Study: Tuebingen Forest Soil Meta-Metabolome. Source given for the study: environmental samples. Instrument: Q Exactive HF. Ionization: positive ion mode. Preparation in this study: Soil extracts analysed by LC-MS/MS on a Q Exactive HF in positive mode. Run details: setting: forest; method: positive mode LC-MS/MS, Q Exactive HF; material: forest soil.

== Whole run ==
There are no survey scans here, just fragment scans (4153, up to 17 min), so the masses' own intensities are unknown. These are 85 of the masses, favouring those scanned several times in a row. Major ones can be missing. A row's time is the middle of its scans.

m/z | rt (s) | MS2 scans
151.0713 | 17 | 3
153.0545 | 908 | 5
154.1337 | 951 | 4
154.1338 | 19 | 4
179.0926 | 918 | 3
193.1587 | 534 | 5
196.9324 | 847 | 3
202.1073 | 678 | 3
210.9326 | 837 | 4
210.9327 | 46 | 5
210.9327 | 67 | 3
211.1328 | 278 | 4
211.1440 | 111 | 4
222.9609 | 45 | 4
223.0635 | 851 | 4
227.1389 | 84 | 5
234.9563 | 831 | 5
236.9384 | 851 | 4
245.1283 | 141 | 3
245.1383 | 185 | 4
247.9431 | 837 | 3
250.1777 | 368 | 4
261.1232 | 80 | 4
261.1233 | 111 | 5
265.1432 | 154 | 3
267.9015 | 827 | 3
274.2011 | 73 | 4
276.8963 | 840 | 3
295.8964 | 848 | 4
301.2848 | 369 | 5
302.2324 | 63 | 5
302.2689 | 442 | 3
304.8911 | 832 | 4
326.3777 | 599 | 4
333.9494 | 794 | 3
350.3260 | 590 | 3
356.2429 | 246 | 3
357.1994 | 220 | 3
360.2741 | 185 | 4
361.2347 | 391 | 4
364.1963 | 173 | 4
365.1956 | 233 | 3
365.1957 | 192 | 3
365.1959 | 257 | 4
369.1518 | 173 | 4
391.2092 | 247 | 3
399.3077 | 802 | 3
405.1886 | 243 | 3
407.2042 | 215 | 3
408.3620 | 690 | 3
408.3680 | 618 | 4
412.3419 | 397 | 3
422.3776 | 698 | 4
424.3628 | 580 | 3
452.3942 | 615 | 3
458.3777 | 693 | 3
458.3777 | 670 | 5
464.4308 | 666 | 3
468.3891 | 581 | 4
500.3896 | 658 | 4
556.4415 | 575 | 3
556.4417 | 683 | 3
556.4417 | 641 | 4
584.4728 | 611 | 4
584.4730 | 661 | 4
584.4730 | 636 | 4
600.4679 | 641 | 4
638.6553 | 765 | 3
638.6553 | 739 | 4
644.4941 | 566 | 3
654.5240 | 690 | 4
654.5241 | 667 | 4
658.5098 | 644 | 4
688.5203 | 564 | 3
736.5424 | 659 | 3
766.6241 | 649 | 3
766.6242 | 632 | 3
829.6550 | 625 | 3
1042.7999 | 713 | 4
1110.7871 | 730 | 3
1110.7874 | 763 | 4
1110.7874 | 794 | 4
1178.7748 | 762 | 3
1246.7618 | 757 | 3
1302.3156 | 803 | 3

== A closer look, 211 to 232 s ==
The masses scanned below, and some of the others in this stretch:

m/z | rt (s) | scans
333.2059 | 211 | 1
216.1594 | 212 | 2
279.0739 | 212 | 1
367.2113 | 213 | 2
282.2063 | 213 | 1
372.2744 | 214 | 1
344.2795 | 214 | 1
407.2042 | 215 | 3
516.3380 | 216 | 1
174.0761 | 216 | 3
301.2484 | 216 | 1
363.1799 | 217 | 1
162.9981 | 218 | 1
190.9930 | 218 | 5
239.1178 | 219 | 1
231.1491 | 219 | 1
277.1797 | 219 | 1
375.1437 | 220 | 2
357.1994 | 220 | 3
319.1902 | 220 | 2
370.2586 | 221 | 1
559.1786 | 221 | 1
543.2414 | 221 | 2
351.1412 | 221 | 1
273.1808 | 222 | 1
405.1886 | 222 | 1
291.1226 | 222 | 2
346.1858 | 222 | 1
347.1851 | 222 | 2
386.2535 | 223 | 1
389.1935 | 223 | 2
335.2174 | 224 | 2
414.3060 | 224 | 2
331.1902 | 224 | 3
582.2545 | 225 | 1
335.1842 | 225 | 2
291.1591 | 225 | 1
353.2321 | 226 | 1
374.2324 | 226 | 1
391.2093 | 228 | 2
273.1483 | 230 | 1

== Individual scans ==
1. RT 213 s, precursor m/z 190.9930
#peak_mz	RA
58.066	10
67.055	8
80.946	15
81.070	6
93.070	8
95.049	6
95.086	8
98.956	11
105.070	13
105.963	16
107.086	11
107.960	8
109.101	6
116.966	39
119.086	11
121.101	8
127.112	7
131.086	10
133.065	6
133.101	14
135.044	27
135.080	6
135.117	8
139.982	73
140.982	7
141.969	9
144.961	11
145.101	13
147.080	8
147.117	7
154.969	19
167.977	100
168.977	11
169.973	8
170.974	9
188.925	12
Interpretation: Likely inorganic or metal-containing ion. Estimated probability 0.80.

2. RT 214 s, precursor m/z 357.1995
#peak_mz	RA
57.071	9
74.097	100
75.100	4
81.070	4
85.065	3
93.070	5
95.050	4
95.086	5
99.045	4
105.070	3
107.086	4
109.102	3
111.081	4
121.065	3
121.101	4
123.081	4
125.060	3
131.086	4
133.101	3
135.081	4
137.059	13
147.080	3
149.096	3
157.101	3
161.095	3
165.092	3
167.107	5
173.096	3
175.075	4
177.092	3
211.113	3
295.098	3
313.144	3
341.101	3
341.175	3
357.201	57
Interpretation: Low-mass fragments fit 74.097 C4H12N+. Ranked ion formulas (unconfirmed): C21H29N2OS+ 0.19.

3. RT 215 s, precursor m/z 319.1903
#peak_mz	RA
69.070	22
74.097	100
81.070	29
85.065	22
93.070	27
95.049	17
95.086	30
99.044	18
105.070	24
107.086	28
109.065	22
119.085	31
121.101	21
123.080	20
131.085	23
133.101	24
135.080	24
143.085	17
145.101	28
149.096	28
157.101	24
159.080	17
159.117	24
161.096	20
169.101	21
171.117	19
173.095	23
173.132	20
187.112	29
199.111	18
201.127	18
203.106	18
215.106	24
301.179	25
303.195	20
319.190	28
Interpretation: Ion formula C19H27O4+; adduct and structure open. Estimated probability 1.00.
Peak assignments: 69.070 C5H9+; 81.070 C6H9+; 85.065 C5H9O+; 93.070 C7H9+; 95.049 C6H7O+; 95.086 C7H11+; 99.044 C5H7O2+; 105.070 C8H9+; 107.086 C8H11+; 109.065 C7H9O+; 119.085 C9H11+; 121.101 C9H13+; 123.080 C8H11O+; 131.085 C10H11+; 133.101 C10H13+; 135.080 C9H11O+; 143.085 C11H11+; 145.101 C11H13+; 149.096 C10H13O+; 159.117 C12H15+; 161.096 C11H13O+; 169.101 C13H13+; 171.117 C13H15+; 173.132 C13H17+; 187.112 C13H15O+; 319.190 precursor

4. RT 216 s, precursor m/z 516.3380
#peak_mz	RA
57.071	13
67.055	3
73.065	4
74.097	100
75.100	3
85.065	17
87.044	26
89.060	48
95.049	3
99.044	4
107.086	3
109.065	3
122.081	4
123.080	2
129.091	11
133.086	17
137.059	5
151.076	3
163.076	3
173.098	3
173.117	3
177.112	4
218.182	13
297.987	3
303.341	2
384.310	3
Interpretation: Low-mass fragments fit 133.086 C6H13O3+, 129.091 C7H13O2+, 89.060 C4H9O2+, 87.044 C4H7O2+, 85.065 C5H9O+, 74.097 C4H12N+. Ranked ion formulas (unconfirmed): C23H50NO11+ 0.45.

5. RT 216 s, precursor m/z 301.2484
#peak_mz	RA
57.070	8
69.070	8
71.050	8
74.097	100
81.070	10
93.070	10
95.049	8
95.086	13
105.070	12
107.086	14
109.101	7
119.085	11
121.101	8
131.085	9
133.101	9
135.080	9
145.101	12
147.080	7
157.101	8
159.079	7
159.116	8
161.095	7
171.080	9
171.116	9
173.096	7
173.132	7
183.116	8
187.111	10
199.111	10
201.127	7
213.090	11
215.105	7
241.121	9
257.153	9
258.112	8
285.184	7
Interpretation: Ion formula probably C16H33N2O3+. This ion alone may not settle the call. Estimated probability 0.53.
Peak assignments: 57.070 C4H9+; 69.070 C5H9+; 71.050 C4H7O+; 74.097 C4H12N+; 81.070 C6H9+; 93.070 C7H9+; 95.049 C6H7O+; 95.086 C7H11+; 105.070 C8H9+; 107.086 C8H11+; 109.101 C8H13+; 119.085 C9H11+; 121.101 C9H13+; 131.085 C10H11+; 133.101 C10H13+; 135.080 C9H11O+; 145.101 C11H13+; 157.101 C12H13+; 159.116 C12H15+

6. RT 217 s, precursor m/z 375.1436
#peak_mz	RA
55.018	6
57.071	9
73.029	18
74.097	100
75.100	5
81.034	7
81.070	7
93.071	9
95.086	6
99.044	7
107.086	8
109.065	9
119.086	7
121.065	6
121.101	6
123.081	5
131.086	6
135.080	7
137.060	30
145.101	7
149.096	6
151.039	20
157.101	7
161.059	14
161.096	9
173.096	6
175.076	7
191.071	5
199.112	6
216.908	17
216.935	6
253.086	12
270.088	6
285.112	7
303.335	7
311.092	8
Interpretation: Ion formula probably C20H23O7+.

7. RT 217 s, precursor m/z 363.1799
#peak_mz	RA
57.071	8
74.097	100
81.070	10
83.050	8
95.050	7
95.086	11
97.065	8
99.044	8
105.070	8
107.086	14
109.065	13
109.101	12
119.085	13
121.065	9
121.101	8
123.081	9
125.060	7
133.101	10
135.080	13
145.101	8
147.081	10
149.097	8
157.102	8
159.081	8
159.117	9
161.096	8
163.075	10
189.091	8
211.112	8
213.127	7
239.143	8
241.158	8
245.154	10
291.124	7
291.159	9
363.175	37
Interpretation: C20H27O6+; most likely C20H26O6 as [M+H]+. No structure assigned.

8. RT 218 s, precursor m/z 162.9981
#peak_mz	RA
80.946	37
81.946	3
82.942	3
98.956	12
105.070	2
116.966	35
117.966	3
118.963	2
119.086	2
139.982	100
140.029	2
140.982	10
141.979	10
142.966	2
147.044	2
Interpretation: Likely inorganic or metal-containing ion. Estimated probability 0.80.

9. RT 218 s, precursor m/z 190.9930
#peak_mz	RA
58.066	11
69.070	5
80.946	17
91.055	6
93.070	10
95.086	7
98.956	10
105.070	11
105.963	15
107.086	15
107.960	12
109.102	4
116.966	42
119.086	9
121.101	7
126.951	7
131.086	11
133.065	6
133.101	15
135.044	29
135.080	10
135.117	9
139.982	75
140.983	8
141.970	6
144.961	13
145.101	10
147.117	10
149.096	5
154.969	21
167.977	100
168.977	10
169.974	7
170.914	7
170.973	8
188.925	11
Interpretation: Likely inorganic or metal-containing ion. Estimated probability 0.80.

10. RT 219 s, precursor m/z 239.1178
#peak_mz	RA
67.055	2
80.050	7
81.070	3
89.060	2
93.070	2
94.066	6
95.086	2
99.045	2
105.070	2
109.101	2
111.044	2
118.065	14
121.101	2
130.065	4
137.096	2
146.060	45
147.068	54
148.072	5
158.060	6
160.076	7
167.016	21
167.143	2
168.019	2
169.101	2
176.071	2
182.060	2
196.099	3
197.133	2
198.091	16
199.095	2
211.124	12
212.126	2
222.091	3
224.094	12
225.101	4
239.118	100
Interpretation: Ion formula C15H15N2O+; adduct and structure open. Estimated probability 1.00.
Peak assignments: 67.055 C5H7+; 80.050 C5H6N+; 81.070 C6H9+; 94.066 C6H8N+; 118.065 C8H8N+; 130.065 C9H8N+; 146.060 C9H8NO+ (C6H7N lost); 147.068 C9H9NO+•; 158.060 C10H8NO+ (C5H7N lost); 160.076 C10H10NO+ (C5H5N lost); 198.091 C13H12NO+ (C2H3N lost); 211.124 C14H15N2+ (CO lost); 222.091 C15H12NO+ (NH3 lost); 224.094 C14H12N2O+•; 239.118 precursor

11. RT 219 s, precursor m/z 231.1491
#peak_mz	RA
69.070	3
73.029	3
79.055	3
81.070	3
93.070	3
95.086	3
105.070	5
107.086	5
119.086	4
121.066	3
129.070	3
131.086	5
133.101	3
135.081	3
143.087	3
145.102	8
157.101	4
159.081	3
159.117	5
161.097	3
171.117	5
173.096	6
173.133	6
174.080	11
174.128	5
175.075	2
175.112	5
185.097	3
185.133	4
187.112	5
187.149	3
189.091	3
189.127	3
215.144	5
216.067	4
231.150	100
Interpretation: Low-mass fragments fit 174.128 C12H16N+, 173.133 C13H17+, 173.096 C12H13O+, 171.117 C13H15+, 159.117 C12H15+, 159.081 C11H11O+, 157.101 C12H13+, 145.102 C11H13+, 135.081 C9H11O+, 133.101 C10H13+, 131.086 C10H11+, 129.070 C10H9+, 121.066 C8H9O+, 119.086 C9H11+, 107.086 C8H11+, 105.070 C8H9+, 95.086 C7H11+, 93.070 C7H9+, 81.070 C6H9+, 69.070 C5H9+.

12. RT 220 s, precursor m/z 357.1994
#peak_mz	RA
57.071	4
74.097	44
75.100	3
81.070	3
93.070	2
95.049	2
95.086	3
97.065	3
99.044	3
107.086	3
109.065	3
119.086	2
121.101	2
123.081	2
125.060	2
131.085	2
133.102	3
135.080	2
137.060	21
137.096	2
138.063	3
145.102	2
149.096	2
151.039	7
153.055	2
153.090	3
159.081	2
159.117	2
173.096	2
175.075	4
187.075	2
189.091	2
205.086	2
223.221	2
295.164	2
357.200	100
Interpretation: Low-mass fragments fit 133.102 C10H13+, 109.065 C7H9O+, 107.086 C8H11+, 99.044 C5H7O2+, 97.065 C6H9O+, 95.086 C7H11+, 93.070 C7H9+, 81.070 C6H9+, 74.097 C4H12N+.

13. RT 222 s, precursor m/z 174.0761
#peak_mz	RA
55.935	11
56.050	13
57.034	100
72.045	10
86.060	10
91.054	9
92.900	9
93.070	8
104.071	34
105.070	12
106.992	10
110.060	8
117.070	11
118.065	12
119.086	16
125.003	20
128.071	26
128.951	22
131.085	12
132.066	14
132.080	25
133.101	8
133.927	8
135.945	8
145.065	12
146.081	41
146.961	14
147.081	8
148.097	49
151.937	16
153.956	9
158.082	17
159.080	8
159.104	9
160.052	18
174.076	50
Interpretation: Ion formula C7H12NO4+; adduct and structure open.

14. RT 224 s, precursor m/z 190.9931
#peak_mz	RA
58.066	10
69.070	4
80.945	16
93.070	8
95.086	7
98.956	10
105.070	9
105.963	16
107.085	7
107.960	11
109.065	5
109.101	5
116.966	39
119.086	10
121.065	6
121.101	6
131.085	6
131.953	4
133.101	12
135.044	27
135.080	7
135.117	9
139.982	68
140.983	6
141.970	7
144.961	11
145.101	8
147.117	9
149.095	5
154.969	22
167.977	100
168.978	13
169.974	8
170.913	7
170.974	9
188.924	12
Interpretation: Likely inorganic or metal-containing ion. Estimated probability 0.80.

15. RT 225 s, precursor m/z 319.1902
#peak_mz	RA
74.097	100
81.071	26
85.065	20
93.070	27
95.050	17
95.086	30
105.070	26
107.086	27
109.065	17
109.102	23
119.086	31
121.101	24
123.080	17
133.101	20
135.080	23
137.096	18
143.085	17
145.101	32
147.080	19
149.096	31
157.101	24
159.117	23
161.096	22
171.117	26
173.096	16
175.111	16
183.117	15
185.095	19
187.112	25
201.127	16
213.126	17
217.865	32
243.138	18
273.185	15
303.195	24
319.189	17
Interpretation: Ion formula C19H27O4+; adduct and structure open. Estimated probability 1.00.
Peak assignments: 81.071 C6H9+; 85.065 C5H9O+; 93.070 C7H9+; 95.050 C6H7O+; 95.086 C7H11+; 105.070 C8H9+; 107.086 C8H11+; 109.065 C7H9O+; 109.102 C8H13+; 119.086 C9H11+; 121.101 C9H13+; 123.080 C8H11O+; 133.101 C10H13+; 135.080 C9H11O+; 137.096 C9H13O+; 143.085 C11H11+; 145.101 C11H13+; 147.080 C10H11O+; 149.096 C10H13O+; 157.101 C12H13+; 159.117 C12H15+; 161.096 C11H13O+; 171.117 C13H15+; 173.096 C12H13O+; 175.111 C12H15O+; 183.117 C14H15+; 187.112 C13H15O+; 201.127 C14H17O+; 243.138 C16H19O2+ (C3H8O2 lost); 273.185 C18H25O2+ (CH2O2 lost); 319.189 precursor

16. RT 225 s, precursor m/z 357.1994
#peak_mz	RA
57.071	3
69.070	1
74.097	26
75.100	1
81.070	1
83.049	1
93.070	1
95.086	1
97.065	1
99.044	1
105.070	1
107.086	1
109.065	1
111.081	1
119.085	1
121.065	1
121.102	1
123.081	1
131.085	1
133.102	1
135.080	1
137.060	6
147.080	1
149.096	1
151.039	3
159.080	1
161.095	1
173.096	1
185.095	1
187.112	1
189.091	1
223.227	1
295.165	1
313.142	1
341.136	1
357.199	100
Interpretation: Low-mass fragments fit 173.096 C12H13O+, 151.039 C8H7O3+, 107.086 C8H11+, 97.065 C6H9O+, 95.086 C7H11+, 93.070 C7H9+, 74.097 C4H12N+. Ranked ion formulas (unconfirmed): C21H29N2OS+ 0.12.

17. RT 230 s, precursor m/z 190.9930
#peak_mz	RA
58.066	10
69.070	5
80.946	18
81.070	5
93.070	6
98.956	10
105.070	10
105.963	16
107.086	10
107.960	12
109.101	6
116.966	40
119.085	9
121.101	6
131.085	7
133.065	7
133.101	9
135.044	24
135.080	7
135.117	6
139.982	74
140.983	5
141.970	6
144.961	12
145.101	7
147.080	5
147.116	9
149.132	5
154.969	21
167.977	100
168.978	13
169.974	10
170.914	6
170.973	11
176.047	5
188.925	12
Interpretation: Likely inorganic or metal-containing ion. Estimated probability 0.80.

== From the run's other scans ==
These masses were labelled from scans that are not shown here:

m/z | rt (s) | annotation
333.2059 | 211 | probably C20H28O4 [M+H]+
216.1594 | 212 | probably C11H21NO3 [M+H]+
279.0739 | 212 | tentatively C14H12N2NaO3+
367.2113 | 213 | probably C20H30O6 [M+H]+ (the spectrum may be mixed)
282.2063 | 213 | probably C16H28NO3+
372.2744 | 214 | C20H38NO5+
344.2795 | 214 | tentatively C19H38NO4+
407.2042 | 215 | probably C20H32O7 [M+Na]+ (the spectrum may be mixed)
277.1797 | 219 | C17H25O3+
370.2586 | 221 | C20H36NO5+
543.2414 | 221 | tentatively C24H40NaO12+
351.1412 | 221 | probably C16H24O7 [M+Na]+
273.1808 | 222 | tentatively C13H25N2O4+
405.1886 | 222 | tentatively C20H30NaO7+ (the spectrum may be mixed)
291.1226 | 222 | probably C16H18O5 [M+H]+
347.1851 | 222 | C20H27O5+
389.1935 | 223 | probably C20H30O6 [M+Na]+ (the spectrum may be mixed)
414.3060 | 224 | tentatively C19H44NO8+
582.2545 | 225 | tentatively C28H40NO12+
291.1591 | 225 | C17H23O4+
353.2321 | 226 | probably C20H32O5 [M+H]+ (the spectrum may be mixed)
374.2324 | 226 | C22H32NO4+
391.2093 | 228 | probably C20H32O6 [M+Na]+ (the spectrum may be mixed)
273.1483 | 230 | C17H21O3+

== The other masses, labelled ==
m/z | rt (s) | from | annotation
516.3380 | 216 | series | probably a PEG-type polymer or detergent, one of a series 44.026 Da apart in neutral mass
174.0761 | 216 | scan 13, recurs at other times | probably C7H12NO4+ (perhaps background, or a peak's tail)
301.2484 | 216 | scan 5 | tentatively C16H33N2O3+
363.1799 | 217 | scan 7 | probably C20H26O6 [M+H]+
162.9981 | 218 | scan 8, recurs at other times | probably an inorganic or metal-containing ion (perhaps background, or a peak's tail)
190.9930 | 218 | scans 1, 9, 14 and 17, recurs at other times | probably an inorganic or metal-containing ion (perhaps background, or a peak's tail)
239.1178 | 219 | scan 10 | C15H15N2O+
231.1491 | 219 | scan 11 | no label
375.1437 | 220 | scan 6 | tentatively C20H23O7+
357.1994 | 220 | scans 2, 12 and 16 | no label
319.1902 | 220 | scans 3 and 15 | C19H27O4+
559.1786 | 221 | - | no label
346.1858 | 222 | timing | probably [M+NH4]+ of the molecule that gives 351.1412 (C16H24O7)
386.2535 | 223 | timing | probably [M+NH4]+ of the molecule that gives 391.2093 (C20H32O6)
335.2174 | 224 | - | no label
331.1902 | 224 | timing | probably [M+H-2H2O]+ of the molecule that gives 389.1935 (C20H30O6)
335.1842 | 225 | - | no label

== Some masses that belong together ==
- At 221 s, 2 masses probably come from one molecule, C16H24O7: 351.1412 [M+Na]+ and 346.1858 [M+NH4]+.
- At 223 s, 2 masses probably come from one molecule, C20H30O6: 389.1935 [M+Na]+ and 331.1902 [M+H-2H2O]+.
- At 228 s, 2 masses probably come from one molecule, C20H32O6: 391.2093 [M+Na]+ and 386.2535 [M+NH4]+.